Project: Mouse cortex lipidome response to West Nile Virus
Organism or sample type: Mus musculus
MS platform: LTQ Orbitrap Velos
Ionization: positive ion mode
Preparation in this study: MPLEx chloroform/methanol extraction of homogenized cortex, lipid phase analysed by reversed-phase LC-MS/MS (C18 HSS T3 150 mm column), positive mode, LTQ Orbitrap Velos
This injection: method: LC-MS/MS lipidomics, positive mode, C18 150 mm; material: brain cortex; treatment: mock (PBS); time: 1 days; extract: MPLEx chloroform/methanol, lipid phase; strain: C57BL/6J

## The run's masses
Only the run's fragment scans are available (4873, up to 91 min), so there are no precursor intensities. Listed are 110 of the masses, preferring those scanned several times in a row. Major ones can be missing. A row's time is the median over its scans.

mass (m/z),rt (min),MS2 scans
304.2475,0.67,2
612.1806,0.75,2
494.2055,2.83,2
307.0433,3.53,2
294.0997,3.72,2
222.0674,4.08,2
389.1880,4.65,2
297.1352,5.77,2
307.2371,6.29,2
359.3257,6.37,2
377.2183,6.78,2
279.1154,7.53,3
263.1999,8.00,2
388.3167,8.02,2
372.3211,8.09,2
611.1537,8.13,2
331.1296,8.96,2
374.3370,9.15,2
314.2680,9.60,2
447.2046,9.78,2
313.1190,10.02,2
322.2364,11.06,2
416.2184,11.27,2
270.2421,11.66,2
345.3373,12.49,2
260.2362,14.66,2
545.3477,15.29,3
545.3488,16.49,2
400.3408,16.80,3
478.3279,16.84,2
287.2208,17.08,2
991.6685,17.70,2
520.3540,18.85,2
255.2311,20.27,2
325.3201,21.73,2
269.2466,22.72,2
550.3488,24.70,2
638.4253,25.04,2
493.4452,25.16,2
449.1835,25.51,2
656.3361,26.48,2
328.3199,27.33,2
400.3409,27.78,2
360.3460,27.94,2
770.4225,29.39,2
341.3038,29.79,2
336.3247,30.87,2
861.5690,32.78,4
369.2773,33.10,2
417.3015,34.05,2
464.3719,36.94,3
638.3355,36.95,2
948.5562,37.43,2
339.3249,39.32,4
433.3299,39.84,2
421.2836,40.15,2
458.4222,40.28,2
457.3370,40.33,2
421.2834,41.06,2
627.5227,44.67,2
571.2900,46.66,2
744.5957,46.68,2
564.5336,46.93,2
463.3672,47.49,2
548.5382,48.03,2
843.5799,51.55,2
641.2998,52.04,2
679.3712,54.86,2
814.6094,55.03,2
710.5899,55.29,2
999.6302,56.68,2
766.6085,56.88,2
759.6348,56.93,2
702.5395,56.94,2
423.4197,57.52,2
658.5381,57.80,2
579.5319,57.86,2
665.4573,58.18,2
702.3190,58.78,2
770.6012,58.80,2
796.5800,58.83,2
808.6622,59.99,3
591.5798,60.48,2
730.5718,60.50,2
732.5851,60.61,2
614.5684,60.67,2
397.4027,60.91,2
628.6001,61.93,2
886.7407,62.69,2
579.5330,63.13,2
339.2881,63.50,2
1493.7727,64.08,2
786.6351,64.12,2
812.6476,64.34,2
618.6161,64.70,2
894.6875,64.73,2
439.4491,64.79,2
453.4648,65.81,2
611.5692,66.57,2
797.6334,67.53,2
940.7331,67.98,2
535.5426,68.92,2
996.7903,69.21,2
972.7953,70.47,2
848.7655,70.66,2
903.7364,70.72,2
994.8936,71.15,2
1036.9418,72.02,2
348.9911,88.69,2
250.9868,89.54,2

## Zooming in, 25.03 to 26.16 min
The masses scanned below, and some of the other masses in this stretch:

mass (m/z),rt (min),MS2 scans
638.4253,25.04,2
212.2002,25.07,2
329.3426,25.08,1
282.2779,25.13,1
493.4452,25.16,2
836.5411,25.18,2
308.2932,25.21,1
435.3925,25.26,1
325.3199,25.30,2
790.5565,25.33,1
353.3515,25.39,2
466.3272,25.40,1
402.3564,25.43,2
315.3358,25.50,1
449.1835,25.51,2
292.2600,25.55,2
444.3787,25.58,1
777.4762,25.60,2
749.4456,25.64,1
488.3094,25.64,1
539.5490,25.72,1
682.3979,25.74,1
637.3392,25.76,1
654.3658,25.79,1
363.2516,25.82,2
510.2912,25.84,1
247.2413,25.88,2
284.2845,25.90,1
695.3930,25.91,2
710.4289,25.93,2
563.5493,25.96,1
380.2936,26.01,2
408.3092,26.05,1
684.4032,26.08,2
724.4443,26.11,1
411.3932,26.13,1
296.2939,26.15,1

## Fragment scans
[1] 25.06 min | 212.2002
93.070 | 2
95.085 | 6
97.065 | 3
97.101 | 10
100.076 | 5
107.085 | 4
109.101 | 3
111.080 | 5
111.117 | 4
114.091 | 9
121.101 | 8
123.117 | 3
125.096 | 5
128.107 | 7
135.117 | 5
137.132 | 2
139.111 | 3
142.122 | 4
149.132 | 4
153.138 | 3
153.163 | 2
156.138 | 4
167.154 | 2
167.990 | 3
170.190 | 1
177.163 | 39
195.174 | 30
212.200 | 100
Composition C13H26NO+; not identified further. (p = 0.99).
Fragment ions: m/z 212.200 precursor | m/z 195.174 C13H23O+ (loss of NH3) | m/z 177.163 C13H21+ (loss of H2O + NH3) | m/z 156.138 C9H18NO+ (loss of C4H8) | m/z 153.163 C11H21+ (loss of C2H5NO) | m/z 149.132 C11H17+ | m/z 142.122 C8H16NO+ (loss of C5H10) | m/z 139.111 C9H15O+ (loss of C4H11N) | m/z 137.132 C10H17+ (loss of C3H9NO) | m/z 135.117 C10H15+ | m/z 128.107 C7H14NO+ (loss of C6H12) | m/z 125.096 C8H13O+ (loss of C5H13N) | m/z 123.117 C9H15+ (loss of C4H11NO) | m/z 114.091 C6H12NO+ (loss of C7H14) | m/z 111.117 C8H15+ (loss of C5H11NO) | m/z 111.080 C7H11O+ (loss of C6H15N) | m/z 109.101 C8H13+ (loss of C5H13NO) | m/z 107.085 C8H11+ | m/z 100.076 C5H10NO+ (loss of C8H16) | m/z 97.101 C7H13+ (loss of C6H13NO) | m/z 97.065 C6H9O+ (loss of C7H17N) | m/z 95.085 C7H11+ (loss of C6H15NO) | m/z 93.070 C7H9+

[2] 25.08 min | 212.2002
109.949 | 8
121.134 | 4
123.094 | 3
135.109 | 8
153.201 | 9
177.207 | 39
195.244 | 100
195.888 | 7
Ion formula probably C13H26NO+. Much of the strong signal is not assigned to this ion.

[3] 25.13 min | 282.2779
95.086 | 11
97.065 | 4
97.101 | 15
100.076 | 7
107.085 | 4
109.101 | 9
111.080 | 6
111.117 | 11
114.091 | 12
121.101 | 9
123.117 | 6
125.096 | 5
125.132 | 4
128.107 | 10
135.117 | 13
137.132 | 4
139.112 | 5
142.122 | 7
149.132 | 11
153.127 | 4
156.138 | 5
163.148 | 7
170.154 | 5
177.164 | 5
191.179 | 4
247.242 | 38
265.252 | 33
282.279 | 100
Tentatively the lipid FA 18:1 amide (C18H35NO, [M+H]+). (p = 0.53).
Fragment ions: m/z 282.279 precursor | m/z 265.252 C18H33O+ (loss of NH3) | m/z 247.242 C18H31+ (loss of H2O + NH3) | m/z 170.154 C10H20NO+ (loss of C8H16) | m/z 156.138 C9H18NO+ (loss of C9H18) | m/z 153.127 C10H17O+ (loss of C8H19N) | m/z 149.132 C11H17+ | m/z 142.122 C8H16NO+ (loss of C10H20) | m/z 139.112 C9H15O+ (loss of C9H21N) | m/z 137.132 C10H17+ (loss of C8H19NO) | m/z 135.117 C10H15+ | m/z 128.107 C7H14NO+ (loss of C11H22) | m/z 125.132 C9H17+ (loss of C9H19NO) | m/z 125.096 C8H13O+ (loss of C10H23N) | m/z 123.117 C9H15+ (loss of C9H21NO) | m/z 121.101 C9H13+ | m/z 114.091 C6H12NO+ (loss of C12H24) | m/z 111.117 C8H15+ (loss of C10H21NO) | m/z 111.080 C7H11O+ (loss of C11H25N) | m/z 109.101 C8H13+ (loss of C10H23NO) | m/z 107.085 C8H11+ | m/z 100.076 C5H10NO+ (loss of C13H26) | m/z 97.101 C7H13+ (loss of C11H23NO) | m/z 97.065 C6H9O+ (loss of C12H27N) | m/z 95.086 C7H11+ (loss of C11H25NO)

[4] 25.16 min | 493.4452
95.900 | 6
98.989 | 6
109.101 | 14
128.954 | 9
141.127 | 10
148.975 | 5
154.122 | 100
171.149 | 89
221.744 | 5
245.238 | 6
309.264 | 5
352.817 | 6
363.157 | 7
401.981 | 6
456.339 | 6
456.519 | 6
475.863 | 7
Fragments with one fitting formula: 109.101 C8H13+. Candidate ion formulas, none certain: C29H57N4O2+ 0.16. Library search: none.

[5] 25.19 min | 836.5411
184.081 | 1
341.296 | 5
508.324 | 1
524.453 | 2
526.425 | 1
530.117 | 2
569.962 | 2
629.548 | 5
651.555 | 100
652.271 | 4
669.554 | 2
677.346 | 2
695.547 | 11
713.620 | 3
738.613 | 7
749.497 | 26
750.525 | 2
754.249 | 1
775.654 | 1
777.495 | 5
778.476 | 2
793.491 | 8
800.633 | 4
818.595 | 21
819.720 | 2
C46H79NO10P+; most likely C46H78NO10P as [M+H]+. No structure assigned. This scan alone may not settle the call. (p = 0.92).
Fragment ions: m/z 651.555 C40H75O6+ (loss of C6H4NO4P) | m/z 629.548 C41H73O4+

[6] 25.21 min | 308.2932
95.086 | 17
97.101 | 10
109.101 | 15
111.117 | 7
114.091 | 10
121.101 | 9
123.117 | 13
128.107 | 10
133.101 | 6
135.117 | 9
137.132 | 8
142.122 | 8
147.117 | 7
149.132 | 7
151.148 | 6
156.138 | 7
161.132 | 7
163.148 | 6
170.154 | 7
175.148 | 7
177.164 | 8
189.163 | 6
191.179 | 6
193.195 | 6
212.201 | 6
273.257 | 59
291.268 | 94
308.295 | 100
Likely the lipid FA 20:2 amide (C20H37NO, [M+H]+). (p = 0.88).
Fragment ions: m/z 308.295 precursor | m/z 291.268 C20H35O+ (loss of NH3) | m/z 273.257 C20H33+ (loss of H2O + NH3) | m/z 212.201 C13H26NO+ (loss of C7H12) | m/z 193.195 C14H25+ (loss of C6H13NO) | m/z 191.179 C14H23+ (loss of C6H15NO) | m/z 177.164 C13H21+ (loss of C7H17NO) | m/z 170.154 C10H20NO+ (loss of C10H18) | m/z 163.148 C12H19+ (loss of C8H19NO) | m/z 161.132 C12H17+ | m/z 156.138 C9H18NO+ (loss of C11H20) | m/z 151.148 C11H19+ (loss of C9H19NO) | m/z 149.132 C11H17+ (loss of C9H21NO) | m/z 147.117 C11H15+ | m/z 142.122 C8H16NO+ (loss of C12H22) | m/z 137.132 C10H17+ (loss of C10H21NO) | m/z 135.117 C10H15+ (loss of C10H23NO) | m/z 133.101 C10H13+ | m/z 128.107 C7H14NO+ (loss of C13H24) | m/z 123.117 C9H15+ (loss of C11H23NO) | m/z 121.101 C9H13+ (loss of C11H25NO) | m/z 114.091 C6H12NO+ (loss of C14H26) | m/z 111.117 C8H15+ (loss of C12H23NO) | m/z 109.101 C8H13+ (loss of C12H25NO) | m/z 97.101 C7H13+ | m/z 95.086 C7H11+

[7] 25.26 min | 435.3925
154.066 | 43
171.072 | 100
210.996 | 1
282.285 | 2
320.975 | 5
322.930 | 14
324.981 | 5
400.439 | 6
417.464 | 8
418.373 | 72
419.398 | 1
Composition C27H51N2O2+; not identified further. This scan alone may not settle the call. Much of the strong signal is not assigned to this ion.

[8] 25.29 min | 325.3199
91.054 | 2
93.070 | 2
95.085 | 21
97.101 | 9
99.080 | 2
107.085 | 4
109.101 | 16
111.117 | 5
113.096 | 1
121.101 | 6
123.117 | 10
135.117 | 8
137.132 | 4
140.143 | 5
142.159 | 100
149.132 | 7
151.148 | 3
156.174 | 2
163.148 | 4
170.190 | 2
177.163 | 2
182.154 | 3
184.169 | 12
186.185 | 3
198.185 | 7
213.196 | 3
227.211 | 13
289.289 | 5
Composition C20H41N2O+; not identified further. (p = 0.96).
Fragment ions: m/z 227.211 C13H27N2O+ (loss of C7H14) | m/z 198.185 C12H24NO+ (loss of C8H17N) | m/z 184.169 C11H22NO+ (loss of C9H19N) | m/z 163.148 C12H19+ | m/z 149.132 C11H17+ | m/z 142.159 C9H20N+ (loss of C11H21NO) | m/z 140.143 C9H18N+ (loss of C11H23NO) | m/z 135.117 C10H15+ | m/z 123.117 C9H15+ | m/z 121.101 C9H13+ | m/z 111.117 C8H15+ | m/z 109.101 C8H13+ | m/z 107.085 C8H11+ | m/z 97.101 C7H13+ | m/z 95.085 C7H11+

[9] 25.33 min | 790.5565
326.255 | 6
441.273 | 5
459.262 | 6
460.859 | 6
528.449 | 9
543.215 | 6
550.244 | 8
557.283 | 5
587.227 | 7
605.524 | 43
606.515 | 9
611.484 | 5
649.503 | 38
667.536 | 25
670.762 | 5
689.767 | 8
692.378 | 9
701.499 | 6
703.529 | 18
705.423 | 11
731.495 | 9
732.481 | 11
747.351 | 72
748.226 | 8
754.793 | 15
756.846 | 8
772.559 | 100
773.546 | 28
Ion formula probably C42H81NO10P+.

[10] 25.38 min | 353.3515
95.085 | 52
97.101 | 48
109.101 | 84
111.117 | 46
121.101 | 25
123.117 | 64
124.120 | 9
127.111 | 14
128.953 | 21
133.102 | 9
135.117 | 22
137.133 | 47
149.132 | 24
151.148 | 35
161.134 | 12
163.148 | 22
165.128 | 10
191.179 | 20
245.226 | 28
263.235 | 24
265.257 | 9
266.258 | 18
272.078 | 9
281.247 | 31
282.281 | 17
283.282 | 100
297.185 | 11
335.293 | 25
Fragments with one fitting formula: 151.148 C11H19+, 149.132 C11H17+, 137.133 C10H17+, 135.117 C10H15+, 123.117 C9H15+, 121.101 C9H13+, 111.117 C8H15+, 109.101 C8H13+, 97.101 C7H13+, 95.085 C7H11+. Formula: undetermined. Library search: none.

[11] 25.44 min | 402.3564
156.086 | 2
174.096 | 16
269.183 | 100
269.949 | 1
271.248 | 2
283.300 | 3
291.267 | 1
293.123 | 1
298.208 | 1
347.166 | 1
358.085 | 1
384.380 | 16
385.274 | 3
Composition C23H48NO4+; not identified further. This scan alone may not settle the call. Much of the strong signal is not assigned to this ion.

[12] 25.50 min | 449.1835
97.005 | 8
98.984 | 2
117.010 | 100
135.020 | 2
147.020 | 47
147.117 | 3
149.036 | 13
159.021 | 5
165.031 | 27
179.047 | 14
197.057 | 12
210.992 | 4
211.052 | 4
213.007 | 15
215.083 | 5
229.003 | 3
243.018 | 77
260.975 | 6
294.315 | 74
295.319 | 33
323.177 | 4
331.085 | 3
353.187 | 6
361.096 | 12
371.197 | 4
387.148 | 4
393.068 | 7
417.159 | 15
Ion formula probably C20H35O7P2+. (p = 0.58).
Fragment ions: m/z 417.159 C19H31O6P2+ (loss of CH4O) | m/z 361.096 C15H23O6P2+ (loss of C5H12O) | m/z 353.187 C19H30O4P+ (loss of CH5O3P) | m/z 243.018 C6H13O6P2+ | m/z 215.083 C10H16O3P+ | m/z 213.007 C5H11O5P2+ | m/z 211.052 C10H12O3P+ | m/z 210.992 C5H9O5P2+ | m/z 179.047 C6H12O4P+ | m/z 165.031 C5H10O4P+ | m/z 159.021 C6H8O3P+ | m/z 149.036 C5H10O3P+ | m/z 147.020 C5H8O3P+ | m/z 97.005 CH6O3P+

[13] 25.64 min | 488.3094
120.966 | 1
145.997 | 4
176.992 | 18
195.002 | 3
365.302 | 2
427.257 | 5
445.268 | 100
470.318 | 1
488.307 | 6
Likely the lipid LPE O-18:1 (C23H48NO6P, [M+Na]+). (p = 0.72).
Fragment ions: m/z 488.307 precursor | m/z 445.268 C21H43NaO6P+ (loss of C2H5N) | m/z 427.257 C21H41NaO5P+ (loss of C2H7NO) | m/z 176.992 C3H7NaO5P+

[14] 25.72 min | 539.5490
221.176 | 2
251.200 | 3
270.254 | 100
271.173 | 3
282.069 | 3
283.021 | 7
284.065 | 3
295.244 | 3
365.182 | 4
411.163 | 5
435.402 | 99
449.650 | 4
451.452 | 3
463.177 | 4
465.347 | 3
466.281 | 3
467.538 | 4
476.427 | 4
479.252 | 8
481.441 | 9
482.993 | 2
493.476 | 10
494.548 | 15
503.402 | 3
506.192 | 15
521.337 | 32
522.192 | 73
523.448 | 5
Ion formula probably C34H71N2O2+. This scan alone may not settle the call. Much of the strong signal is not assigned to this ion.

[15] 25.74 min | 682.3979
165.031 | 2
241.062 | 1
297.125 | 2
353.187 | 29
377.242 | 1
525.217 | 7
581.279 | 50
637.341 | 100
Losses from the precursor: C2H7N to 637.341. Formula: undetermined. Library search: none.

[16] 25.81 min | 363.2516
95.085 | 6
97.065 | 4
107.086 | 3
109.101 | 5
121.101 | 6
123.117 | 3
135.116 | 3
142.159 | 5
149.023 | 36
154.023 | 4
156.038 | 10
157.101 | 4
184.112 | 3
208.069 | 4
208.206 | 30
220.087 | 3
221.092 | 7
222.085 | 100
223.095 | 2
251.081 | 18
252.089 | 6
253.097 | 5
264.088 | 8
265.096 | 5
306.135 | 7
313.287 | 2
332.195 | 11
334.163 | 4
Composition C22H35O4+; not identified further. This scan alone may not settle the call. Much of the strong signal is not assigned to this ion.

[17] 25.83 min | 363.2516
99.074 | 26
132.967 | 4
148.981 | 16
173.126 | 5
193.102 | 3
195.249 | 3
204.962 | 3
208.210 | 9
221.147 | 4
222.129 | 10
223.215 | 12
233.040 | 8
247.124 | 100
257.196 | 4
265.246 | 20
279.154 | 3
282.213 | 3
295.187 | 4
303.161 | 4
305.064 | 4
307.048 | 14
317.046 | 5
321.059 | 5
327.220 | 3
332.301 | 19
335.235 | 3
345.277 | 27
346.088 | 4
Composition C22H35O4+; not identified further. This scan alone may not settle the call. Much of the strong signal is not assigned to this ion.

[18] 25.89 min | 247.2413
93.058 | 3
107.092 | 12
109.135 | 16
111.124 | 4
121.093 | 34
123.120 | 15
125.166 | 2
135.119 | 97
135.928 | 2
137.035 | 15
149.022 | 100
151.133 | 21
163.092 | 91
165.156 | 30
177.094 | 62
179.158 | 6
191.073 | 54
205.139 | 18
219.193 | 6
Composition C18H31+; not identified further. This scan alone may not settle the call. Much of the strong signal is not assigned to this ion.

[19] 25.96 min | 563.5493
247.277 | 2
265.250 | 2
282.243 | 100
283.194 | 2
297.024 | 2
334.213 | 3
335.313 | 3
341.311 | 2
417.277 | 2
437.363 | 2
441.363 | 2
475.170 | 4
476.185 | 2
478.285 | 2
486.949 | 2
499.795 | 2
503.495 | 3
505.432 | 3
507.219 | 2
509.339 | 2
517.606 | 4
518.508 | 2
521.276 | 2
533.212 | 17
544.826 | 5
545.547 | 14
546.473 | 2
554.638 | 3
Ion formula probably C36H71N2O2+. (p = 0.59).
Fragment ions: m/z 282.243 C17H32NO2+

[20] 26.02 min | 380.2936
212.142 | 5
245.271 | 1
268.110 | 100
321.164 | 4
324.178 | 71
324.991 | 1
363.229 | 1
Composition C26H38NO+; not identified further. This scan alone may not settle the call. Much of the strong signal is not assigned to this ion.

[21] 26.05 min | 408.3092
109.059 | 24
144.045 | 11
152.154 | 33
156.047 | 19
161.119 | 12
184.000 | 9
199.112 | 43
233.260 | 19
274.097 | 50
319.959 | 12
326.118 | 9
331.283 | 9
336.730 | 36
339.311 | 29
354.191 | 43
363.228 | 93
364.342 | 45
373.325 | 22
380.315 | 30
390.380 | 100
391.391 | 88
Ion formula probably C24H42NO4+.

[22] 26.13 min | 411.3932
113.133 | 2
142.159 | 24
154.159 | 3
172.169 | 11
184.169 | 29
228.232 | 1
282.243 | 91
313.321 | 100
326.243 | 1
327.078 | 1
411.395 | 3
C25H51N2O2+; most likely C25H50N2O2 as [M+H]+. No structure assigned. (p = 0.72). Class: Fatty Acyls.
Fragment ions: m/z 411.395 precursor | m/z 313.321 C19H41N2O+ (loss of C6H10O) | m/z 282.243 C17H32NO2+ (loss of C8H19N) | m/z 184.169 C11H22NO+ | m/z 172.169 C10H22NO+ | m/z 142.159 C9H20N+

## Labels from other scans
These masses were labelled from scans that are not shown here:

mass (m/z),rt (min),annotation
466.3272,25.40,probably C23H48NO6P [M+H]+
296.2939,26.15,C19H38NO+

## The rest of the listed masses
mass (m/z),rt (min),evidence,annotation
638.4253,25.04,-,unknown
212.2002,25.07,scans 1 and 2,C13H26NO+
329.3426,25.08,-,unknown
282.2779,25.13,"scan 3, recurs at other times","tentatively FA 18:1 amide, C18H35NO [M+H]+, usually a lab contaminant (perhaps background, or a peak's tail)"
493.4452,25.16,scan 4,unknown
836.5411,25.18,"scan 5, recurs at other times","probably C46H78NO10P [M+H]+ (perhaps background, or a peak's tail)"
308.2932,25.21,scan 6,"likely FA 20:2 amide, C20H37NO [M+H]+"
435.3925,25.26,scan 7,probably C27H51N2O2+ (the spectrum may be mixed)
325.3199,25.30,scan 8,C20H41N2O+
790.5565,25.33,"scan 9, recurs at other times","tentatively C42H81NO10P+ (perhaps background, or a peak's tail)"
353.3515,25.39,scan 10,unknown
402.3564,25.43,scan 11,probably C23H48NO4+ (the spectrum may be mixed)
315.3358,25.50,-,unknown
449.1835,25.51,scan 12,tentatively C20H35O7P2+
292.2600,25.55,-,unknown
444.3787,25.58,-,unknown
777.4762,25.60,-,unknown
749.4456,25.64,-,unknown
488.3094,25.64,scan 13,"likely LPE O-18:1, C23H48NO6P [M+Na]+"
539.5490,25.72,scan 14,tentatively C34H71N2O2+ (the spectrum may be mixed)
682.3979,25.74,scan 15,unknown
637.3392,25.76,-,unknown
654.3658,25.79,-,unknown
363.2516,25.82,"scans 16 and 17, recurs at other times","probably C22H35O4+ (the spectrum may be mixed) (perhaps background, or a peak's tail)"
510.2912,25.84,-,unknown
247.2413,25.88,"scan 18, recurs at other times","probably C18H31+ (the spectrum may be mixed) (perhaps background, or a peak's tail)"
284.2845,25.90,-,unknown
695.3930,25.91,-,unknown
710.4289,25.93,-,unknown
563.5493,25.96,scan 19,tentatively C36H71N2O2+
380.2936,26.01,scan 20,probably C26H38NO+ (the spectrum may be mixed)
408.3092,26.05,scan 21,tentatively C24H42NO4+
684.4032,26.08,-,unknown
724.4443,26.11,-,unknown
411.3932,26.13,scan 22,probably C25H50N2O2 [M+H]+